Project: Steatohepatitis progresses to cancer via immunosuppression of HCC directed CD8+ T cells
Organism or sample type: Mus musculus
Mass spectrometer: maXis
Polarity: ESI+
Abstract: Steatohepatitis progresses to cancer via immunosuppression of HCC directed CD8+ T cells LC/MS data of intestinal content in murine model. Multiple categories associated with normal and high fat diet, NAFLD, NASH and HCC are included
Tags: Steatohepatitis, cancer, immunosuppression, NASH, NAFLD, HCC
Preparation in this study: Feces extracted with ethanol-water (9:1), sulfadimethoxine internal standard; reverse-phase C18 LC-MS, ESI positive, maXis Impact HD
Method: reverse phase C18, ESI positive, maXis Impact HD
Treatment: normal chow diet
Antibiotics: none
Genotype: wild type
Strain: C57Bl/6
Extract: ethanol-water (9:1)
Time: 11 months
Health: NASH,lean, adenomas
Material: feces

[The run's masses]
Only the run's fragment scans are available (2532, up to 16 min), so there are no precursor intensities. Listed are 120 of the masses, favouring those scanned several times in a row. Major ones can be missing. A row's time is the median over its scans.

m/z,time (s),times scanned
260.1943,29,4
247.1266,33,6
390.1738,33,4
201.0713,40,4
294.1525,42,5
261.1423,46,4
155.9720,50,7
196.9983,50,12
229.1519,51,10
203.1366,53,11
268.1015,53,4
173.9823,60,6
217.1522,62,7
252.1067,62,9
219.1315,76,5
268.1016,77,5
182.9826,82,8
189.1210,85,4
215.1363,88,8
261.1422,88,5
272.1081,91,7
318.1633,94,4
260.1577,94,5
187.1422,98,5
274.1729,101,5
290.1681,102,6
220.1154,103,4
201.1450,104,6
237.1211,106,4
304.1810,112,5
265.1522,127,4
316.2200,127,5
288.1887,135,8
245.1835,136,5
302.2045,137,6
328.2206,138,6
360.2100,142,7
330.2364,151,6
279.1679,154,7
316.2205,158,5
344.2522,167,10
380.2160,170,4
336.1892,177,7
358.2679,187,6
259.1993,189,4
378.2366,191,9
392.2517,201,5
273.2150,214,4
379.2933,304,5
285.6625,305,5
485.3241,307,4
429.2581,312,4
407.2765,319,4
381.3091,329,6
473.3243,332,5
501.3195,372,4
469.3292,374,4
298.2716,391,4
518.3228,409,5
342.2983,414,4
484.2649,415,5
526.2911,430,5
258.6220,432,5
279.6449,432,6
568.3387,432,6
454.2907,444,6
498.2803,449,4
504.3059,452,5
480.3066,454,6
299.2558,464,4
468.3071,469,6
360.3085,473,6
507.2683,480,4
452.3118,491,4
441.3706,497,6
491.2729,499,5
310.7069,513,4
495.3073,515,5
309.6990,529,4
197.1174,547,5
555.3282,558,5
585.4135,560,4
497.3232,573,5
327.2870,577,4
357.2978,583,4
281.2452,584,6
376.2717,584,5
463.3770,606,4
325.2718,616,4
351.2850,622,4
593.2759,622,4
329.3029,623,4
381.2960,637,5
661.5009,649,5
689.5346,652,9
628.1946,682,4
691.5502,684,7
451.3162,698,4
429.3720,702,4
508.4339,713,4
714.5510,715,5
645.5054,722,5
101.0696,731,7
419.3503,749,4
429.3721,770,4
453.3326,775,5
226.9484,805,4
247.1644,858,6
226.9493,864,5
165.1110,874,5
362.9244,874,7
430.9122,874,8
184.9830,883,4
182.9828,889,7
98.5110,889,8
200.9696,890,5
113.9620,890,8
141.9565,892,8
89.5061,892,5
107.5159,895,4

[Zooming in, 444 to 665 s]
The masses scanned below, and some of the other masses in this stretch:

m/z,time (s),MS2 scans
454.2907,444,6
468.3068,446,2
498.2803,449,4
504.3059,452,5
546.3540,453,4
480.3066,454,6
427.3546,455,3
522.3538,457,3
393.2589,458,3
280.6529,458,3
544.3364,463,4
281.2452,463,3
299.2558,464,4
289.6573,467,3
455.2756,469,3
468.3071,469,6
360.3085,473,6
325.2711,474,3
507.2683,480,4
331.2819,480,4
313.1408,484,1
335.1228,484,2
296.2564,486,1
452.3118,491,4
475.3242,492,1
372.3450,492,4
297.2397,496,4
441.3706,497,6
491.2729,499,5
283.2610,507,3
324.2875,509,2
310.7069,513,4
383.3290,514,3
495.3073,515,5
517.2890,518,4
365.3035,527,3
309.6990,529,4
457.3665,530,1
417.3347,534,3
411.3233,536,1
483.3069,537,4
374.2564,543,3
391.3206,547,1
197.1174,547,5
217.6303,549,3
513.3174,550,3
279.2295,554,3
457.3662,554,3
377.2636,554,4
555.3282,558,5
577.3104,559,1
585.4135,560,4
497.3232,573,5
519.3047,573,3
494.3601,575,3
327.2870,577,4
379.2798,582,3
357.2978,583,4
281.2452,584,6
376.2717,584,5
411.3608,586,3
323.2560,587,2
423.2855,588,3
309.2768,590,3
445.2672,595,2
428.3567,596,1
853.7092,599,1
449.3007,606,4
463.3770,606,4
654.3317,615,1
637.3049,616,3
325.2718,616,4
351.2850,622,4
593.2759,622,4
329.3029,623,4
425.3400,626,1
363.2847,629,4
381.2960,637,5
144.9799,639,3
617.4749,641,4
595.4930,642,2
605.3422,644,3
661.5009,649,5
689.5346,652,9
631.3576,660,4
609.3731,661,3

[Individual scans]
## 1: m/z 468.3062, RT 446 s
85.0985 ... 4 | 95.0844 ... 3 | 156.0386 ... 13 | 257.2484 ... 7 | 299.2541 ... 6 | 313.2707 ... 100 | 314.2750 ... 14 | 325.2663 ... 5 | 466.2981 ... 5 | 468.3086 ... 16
Ion formula probably C22H47NO7P+. Class: Glycerophospholipids. A better scan would help confirm this.
Peak formulas, by exact mass:
468.3086 precursor
313.2707 C19H37O3+
299.2541 C18H35O3+

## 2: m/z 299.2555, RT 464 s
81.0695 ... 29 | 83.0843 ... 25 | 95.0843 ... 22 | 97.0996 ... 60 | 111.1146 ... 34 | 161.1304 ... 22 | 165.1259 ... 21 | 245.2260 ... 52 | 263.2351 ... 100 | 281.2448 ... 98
Ion formula C18H35O3+; adduct and structure open.
Peak formulas, by exact mass:
281.2448 C18H33O2+ (H2O lost)
263.2351 C18H31O+ (2 H2O lost)
245.2260 C18H29+ (3 H2O lost)
161.1304 C12H17+
97.0996 C7H13+
95.0843 C7H11+
83.0843 C6H11+
81.0695 C6H9+

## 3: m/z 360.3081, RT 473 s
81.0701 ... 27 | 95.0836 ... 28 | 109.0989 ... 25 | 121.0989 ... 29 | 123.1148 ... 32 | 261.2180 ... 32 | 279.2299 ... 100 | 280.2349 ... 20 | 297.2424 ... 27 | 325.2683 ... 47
Ion C20H42NO4+, likely [M+NH4]+ of C20H38O4; structure open. Class: Fatty Acyls.
Peak formulas, by exact mass:
279.2299 C18H31O2+
261.2180 C18H29O+
123.1148 C9H15+
95.0836 C7H11+
81.0701 C6H9+

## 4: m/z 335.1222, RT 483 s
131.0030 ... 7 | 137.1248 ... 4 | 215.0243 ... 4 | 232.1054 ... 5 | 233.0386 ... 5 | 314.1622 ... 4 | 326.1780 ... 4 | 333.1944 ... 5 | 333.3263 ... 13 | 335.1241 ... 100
Ion formula C19H20NaO4+; adduct and structure open. This ion alone may not settle the call.

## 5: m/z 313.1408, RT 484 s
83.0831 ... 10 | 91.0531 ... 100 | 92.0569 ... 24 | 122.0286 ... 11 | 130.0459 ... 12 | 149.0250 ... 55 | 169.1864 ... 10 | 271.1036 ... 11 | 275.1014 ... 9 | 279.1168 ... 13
[M+H]+ of C19H20O4; a weak lead is Benzyl butyl phthalate, CCCCOC(=O)c1ccccc1C(=O)OCc1ccccc1 or something close to it. Much of the strong signal is not assigned to this ion.

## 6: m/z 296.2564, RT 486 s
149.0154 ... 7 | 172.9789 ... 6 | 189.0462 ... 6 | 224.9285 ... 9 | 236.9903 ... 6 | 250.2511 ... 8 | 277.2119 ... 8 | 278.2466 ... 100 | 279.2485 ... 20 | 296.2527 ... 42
Ion formula C18H34NO2+; adduct and structure open.
Peak formulas, by exact mass:
296.2527 precursor
278.2466 C18H32NO+ (H2O lost)
250.2511 C17H32N+ (CH2O2 lost)

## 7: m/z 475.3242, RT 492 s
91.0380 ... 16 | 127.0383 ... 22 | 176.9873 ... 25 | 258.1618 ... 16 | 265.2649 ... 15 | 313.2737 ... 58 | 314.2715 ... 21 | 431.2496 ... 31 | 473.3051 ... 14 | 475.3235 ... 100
Ion formula probably C25H47O8+.

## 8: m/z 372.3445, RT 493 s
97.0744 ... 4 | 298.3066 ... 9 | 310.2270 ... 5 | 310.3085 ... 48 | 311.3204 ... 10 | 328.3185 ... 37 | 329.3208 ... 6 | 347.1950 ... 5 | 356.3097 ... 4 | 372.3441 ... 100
Ion formula C22H46NO3+; adduct and structure open.
Peak formulas, by exact mass:
372.3441 precursor
328.3185 C20H42NO2+ (C2H4O lost)
310.3085 C20H40NO+ (C2H6O2 lost)
298.3066 C19H40NO+ (C3H6O2 lost)

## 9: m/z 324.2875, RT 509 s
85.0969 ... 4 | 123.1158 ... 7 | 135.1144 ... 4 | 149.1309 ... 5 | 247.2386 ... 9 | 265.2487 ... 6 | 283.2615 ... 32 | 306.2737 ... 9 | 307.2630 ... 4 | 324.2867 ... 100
Ion formula C20H38NO2+; adduct and structure open.
Peak formulas, by exact mass:
324.2867 precursor
283.2615 C18H35O2+ (C2H3N lost)
265.2487 C18H33O+ (C2H5NO lost)
247.2386 C18H31+ (C2H7NO2 lost)
149.1309 C11H17+
123.1158 C9H15+

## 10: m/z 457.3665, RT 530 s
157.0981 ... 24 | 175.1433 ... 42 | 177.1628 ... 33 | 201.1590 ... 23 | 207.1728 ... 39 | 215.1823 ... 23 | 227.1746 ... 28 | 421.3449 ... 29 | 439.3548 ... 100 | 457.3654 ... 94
Ion formula C30H49O3+; adduct and structure open.

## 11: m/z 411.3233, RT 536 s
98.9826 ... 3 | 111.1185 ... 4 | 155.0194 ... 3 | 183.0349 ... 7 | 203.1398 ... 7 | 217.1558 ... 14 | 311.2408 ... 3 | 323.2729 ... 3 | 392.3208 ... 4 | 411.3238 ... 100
Ion formula probably C28H43O2+.

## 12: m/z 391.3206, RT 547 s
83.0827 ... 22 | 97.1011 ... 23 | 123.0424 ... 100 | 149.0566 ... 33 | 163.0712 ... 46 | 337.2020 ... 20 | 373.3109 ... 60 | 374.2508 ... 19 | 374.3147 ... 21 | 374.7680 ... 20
Ion formula probably C25H43O3+. A better scan would help confirm this.

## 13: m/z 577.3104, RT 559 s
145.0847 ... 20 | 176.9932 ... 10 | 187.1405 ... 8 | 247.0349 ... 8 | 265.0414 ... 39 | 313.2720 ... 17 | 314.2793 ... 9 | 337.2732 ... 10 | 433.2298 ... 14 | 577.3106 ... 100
Ion formula probably C26H51NaO10P+.
Peak formulas, by exact mass:
577.3106 precursor
337.2732 C21H37O3+
313.2720 C19H37O3+
265.0414 C7H15NaO7P+
145.0847 C7H13O3+

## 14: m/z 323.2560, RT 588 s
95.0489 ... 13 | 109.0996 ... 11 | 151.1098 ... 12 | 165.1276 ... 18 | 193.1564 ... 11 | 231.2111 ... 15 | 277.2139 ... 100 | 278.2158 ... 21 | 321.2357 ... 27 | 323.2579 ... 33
Ion formula C20H35O3+; adduct and structure open.
Peak formulas, by exact mass:
323.2579 precursor
277.2139 C18H29O2+ (C2H6O lost)
193.1564 C13H21O+
151.1098 C10H15O+
109.0996 C8H13+
95.0489 C6H7O+

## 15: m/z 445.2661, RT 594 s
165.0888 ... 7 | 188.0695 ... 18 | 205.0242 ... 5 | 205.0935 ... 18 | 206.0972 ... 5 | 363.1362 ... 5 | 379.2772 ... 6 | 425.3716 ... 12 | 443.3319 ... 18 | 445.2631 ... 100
Ion formula probably C25H37N2O5+. A better scan would help confirm this.

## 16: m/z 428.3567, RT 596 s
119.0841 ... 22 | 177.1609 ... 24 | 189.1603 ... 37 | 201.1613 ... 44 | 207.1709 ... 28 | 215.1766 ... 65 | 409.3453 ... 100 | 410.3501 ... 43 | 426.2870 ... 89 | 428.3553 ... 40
Ion formula probably C29H47O2+. The selected precursor is its M+1 isotope peak.

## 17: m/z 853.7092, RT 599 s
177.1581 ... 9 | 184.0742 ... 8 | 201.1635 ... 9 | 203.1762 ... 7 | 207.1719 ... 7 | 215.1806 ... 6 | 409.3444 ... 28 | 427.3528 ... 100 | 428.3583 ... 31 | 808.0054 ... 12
Ion formula C58H93O4+; adduct and structure open.
Peak formulas, by exact mass:
427.3528 C29H47O2+
409.3444 C29H45O+
207.1719 C14H23O+
201.1635 C15H21+

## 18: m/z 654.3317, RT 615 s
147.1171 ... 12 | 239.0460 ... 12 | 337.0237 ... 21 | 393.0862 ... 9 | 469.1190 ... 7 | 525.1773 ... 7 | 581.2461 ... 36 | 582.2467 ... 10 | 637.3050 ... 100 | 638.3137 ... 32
Formula only (level 4): ion C37H42F2N7O2+; adduct uncertain.
Peak formulas, by exact mass:
638.3137 C37H40F2N6O2+•
637.3050 C37H39F2N6O2+ (NH3 lost)
581.2461 C33H31F2N6O2+ (C4H11N lost)
525.1773 C29H23F2N6O2+
469.1190 C25H15F2N6O2+
147.1171 C8H16FO+

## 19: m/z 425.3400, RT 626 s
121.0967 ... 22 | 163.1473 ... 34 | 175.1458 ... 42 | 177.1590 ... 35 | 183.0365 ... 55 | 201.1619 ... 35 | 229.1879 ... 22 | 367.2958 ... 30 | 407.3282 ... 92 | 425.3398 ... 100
Ion formula C29H45O2+; adduct and structure open.

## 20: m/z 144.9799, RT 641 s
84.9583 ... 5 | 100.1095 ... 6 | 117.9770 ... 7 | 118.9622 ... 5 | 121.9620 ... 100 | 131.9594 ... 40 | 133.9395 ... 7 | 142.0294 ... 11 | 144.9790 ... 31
Likely inorganic or metal-containing ion.

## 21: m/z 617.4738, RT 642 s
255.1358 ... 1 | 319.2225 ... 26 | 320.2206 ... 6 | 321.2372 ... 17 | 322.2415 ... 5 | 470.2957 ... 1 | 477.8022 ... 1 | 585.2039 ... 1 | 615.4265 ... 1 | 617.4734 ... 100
Ion C36H66NaO6+, likely [M+Na]+ of C36H66O6; structure open.
Peak formulas, by exact mass:
617.4734 precursor
321.2372 C18H34NaO3+
255.1358 C17H19O2+

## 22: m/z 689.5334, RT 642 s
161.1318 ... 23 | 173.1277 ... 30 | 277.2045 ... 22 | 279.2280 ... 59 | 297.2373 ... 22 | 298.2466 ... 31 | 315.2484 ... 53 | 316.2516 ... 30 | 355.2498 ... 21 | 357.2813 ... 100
Small ions: 161.1318 C12H17+.

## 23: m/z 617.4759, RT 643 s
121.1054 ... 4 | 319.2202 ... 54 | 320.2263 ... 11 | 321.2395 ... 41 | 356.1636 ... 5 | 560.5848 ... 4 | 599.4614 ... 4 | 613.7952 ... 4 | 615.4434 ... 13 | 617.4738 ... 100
Ion C36H66NaO6+, likely [M+Na]+ of C36H66O6; structure open. A better scan would help confirm this.
Peak formulas, by exact mass:
617.4738 precursor
599.4614 C36H64NaO5+ (H2O lost)
319.2202 C18H32NaO3+

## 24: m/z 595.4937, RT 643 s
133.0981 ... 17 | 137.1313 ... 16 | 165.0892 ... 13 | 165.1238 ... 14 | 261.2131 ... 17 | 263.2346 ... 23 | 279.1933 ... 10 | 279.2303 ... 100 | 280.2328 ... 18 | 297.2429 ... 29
Comes out with scan 21, and together they fit one molecule, C36H66O6, as [M+Na]+ there and [M+H]+ here. The ion is then C36H67O6+.
Peak formulas, by exact mass:
279.2303 C18H31O2+
279.1933 C17H27O3+
263.2346 C18H31O+
165.0892 C10H13O2+
137.1313 C10H17+

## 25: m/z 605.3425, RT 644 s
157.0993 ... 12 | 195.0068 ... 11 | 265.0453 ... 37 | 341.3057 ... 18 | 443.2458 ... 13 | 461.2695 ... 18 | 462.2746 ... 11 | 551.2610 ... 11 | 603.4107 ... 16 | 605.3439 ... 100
Small ions: 157.0993 C12H13+.

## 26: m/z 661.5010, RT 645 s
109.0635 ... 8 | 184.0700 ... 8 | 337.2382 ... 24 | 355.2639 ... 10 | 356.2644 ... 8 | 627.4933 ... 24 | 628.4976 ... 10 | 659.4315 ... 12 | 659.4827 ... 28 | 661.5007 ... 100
Not annotated.

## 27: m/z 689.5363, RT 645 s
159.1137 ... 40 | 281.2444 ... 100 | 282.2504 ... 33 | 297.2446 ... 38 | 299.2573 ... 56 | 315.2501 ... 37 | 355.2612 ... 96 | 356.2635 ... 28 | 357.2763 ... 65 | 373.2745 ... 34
Unassigned.

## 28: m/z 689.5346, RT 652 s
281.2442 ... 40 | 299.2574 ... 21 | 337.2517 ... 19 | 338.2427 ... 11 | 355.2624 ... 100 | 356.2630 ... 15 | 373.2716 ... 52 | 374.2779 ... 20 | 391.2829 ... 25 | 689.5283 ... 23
Ion formula probably C42H73O7+. A better scan would help confirm this.
Peak formulas, by exact mass:
689.5283 precursor
391.2829 C24H39O4+
373.2716 C24H37O3+
355.2624 C24H35O2+
338.2427 C20H34O4+•
337.2517 C24H33O+
299.2574 C18H35O3+
281.2442 C18H33O2+

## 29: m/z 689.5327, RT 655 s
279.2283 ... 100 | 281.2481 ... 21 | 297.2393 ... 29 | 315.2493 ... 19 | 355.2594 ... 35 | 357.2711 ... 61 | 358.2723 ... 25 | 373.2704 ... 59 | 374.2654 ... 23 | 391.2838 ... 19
Ion formula C42H73O7+; adduct and structure open. A better scan would help confirm this.
Peak formulas, by exact mass:
373.2704 C24H37O3+
355.2594 C24H35O2+
315.2493 C18H35O4+
297.2393 C18H33O3+
279.2283 C18H31O2+

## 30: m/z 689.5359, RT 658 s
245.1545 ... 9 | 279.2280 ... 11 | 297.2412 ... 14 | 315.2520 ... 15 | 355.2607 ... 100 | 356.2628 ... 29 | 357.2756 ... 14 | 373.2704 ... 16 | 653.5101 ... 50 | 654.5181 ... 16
Ion C42H73O7+, likely [M+H]+ of C42H72O7; structure open. Class: Steroids and steroid derivatives.
Peak formulas, by exact mass:
654.5181 C42H70O5+•
653.5101 C42H69O5+ (2 H2O lost)
373.2704 C24H37O3+
357.2756 C24H37O2+
355.2607 C24H35O2+
315.2520 C18H35O4+
297.2412 C18H33O3+
279.2280 C18H31O2+
Possible structures for C42H72O7 [M+H]+ (probability):
CCCCCCC(O)CC=CCCCCCCCC(=O)OC1CCC2(C)C(C1)CC(O)C1C2CC(O)C2(C)C(C(C)CCC(=O)O)CCC12 (in silico) 0.11
something else 0.89

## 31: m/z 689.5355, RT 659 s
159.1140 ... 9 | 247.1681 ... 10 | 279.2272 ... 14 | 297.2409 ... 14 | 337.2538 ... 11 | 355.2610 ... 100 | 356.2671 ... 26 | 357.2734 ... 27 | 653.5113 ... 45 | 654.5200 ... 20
Ion C42H73O7+, likely [M+H]+ of C42H72O7; structure open. Class: Steroids and steroid derivatives.
Peak formulas, by exact mass:
654.5200 C42H70O5+•
653.5113 C42H69O5+ (2 H2O lost)
357.2734 C24H37O2+
355.2610 C24H35O2+
337.2538 C17H37O6+
297.2409 C18H33O3+
247.1681 C16H23O2+
Possible structures for C42H72O7 [M+H]+ (probability):
CCCCCCC(O)CC=CCCCCCCCC(=O)OC1CCC2(C)C(C1)CC(O)C1C2CC(O)C2(C)C(C(C)CCC(=O)O)CCC12 (in silico) 0.11
something else 0.89

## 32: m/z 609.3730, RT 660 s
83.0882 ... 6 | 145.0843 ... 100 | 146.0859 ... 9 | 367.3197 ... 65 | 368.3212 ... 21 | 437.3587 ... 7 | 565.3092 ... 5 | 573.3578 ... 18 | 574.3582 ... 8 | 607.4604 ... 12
Ion formula probably C30H58O10P+.
Peak formulas, by exact mass:
565.3092 C27H50O10P+ (C3H8 lost)
437.3587 C27H49O4+
367.3197 C23H43O3+
145.0843 C7H13O3+

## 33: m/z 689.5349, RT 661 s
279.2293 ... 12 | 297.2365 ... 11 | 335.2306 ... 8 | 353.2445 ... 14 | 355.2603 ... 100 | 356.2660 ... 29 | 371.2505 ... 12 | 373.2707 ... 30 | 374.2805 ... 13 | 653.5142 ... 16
Ion formula probably C42H73O7+. A better scan would help confirm this.
Peak formulas, by exact mass:
374.2805 C24H38O3+•
373.2707 C24H37O3+
355.2603 C24H35O2+
353.2445 C24H33O2+
279.2293 C18H31O2+

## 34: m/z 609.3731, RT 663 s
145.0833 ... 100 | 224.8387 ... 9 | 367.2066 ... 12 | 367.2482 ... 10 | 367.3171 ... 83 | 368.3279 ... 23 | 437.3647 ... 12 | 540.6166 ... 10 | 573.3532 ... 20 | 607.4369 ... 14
Losses from the precursor: 2 H2O to 573.3532.

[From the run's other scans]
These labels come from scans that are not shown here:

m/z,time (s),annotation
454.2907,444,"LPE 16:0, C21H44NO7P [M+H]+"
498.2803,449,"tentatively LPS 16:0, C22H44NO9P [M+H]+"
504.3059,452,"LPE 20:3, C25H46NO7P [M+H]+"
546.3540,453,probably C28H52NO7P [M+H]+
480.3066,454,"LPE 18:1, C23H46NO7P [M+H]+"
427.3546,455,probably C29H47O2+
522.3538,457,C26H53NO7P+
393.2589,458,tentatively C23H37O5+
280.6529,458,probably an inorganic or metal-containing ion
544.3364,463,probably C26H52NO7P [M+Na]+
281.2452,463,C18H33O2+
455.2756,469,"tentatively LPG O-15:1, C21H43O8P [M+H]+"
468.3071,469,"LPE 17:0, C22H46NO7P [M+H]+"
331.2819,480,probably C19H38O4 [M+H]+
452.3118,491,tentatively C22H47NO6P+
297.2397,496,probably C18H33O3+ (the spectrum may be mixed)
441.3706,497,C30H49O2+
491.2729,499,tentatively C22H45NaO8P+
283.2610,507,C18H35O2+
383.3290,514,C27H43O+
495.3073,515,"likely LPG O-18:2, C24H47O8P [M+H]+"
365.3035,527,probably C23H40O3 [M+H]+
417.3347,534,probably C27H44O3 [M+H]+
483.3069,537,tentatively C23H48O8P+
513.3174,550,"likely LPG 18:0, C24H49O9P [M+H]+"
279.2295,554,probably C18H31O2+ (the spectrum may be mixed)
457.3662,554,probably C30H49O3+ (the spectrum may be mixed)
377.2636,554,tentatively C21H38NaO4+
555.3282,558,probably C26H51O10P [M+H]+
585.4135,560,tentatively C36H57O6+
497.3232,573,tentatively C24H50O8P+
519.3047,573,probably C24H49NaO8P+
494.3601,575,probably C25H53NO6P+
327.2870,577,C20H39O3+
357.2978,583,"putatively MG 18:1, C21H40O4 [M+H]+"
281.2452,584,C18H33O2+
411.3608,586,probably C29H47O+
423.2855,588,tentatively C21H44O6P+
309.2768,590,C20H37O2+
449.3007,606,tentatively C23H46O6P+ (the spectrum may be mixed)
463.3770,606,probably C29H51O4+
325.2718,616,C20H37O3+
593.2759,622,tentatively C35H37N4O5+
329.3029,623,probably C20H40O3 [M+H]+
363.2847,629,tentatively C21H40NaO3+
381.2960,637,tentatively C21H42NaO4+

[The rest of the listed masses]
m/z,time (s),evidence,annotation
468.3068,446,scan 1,tentatively C22H47NO7P+
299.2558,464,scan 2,C18H35O3+
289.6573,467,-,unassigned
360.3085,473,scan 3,probably C20H38O4 [M+NH4]+
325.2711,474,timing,probably [M+H-H2O]+ of the molecule that gives 360.3085 (C20H38O4)
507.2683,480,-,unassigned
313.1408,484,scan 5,"tentatively Benzyl butyl phthalate or an isomer, C19H20O4 [M+H]+ (the spectrum may be mixed), usually a lab contaminant"
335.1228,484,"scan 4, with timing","probably [M+Na]+ of the molecule that gives 313.1408 (tentatively Benzyl butyl phthalate or an isomer), usually a lab contaminant"
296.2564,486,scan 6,C18H34NO2+
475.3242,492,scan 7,tentatively C25H47O8+
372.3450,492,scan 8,C22H46NO3+
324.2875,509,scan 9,C20H38NO2+
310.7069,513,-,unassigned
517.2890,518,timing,probably [M+Na]+ of the molecule that gives 495.3073 (likely LPG O-18:2)
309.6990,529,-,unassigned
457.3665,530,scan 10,probably C30H49O3+
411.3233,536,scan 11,tentatively C28H43O2+
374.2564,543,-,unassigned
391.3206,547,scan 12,tentatively C25H43O3+
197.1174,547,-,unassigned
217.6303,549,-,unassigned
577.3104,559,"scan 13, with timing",probably [M+Na]+ of the molecule that gives 555.3282 (C26H51O10P)
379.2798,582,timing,probably [M+Na]+ of the molecule that gives 357.2978 (putatively MG 18:1)
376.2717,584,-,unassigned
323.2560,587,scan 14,C20H35O3+
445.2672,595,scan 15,tentatively C25H37N2O5+
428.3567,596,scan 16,perhaps an isotope peak of C29H47O2+
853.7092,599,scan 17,C58H93O4+
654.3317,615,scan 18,C37H42F2N7O2+
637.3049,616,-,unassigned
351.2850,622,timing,probably [M+Na]+ of the molecule that gives 329.3029 (C20H40O3)
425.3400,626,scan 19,probably C29H45O2+
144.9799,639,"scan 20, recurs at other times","probably an inorganic or metal-containing ion (perhaps background, or a peak's tail)"
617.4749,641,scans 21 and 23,probably C36H66O6 [M+Na]+
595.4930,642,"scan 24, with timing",probably [M+H]+ of the molecule that gives 617.4749 (C36H66O6)
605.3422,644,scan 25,unassigned
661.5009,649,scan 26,unassigned
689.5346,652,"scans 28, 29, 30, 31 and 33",probably C42H72O7 [M+H]+
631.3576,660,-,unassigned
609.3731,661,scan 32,tentatively C30H58O10P+

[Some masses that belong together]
- At 473 s, 2 masses probably come from one molecule, C20H38O4: 360.3085 [M+NH4]+ and 325.2711 [M+H-H2O]+.
- At 484 s, 2 masses probably come from one molecule, tentatively Benzyl butyl phthalate or an isomer (C19H20O4), usually a lab contaminant: 313.1408 [M+H]+ and 335.1228 [M+Na]+.
- At 515 s, 2 masses probably come from one molecule, likely LPG O-18:2 (C24H47O8P): 495.3073 [M+H]+ and 517.2890 [M+Na]+.
- At 558 s, 2 masses probably come from one molecule, C26H51O10P: 555.3282 [M+H]+ and 577.3104 [M+Na]+.
- At 583 s, 2 masses probably come from one molecule, putatively MG 18:1 (C21H40O4): 357.2978 [M+H]+ and 379.2798 [M+Na]+.
- At 623 s, 2 masses probably come from one molecule, C20H40O3: 329.3029 [M+H]+ and 351.2850 [M+Na]+.
- At 641 s, 2 masses probably come from one molecule, C36H66O6: 617.4749 [M+Na]+ and 595.4930 [M+H]+.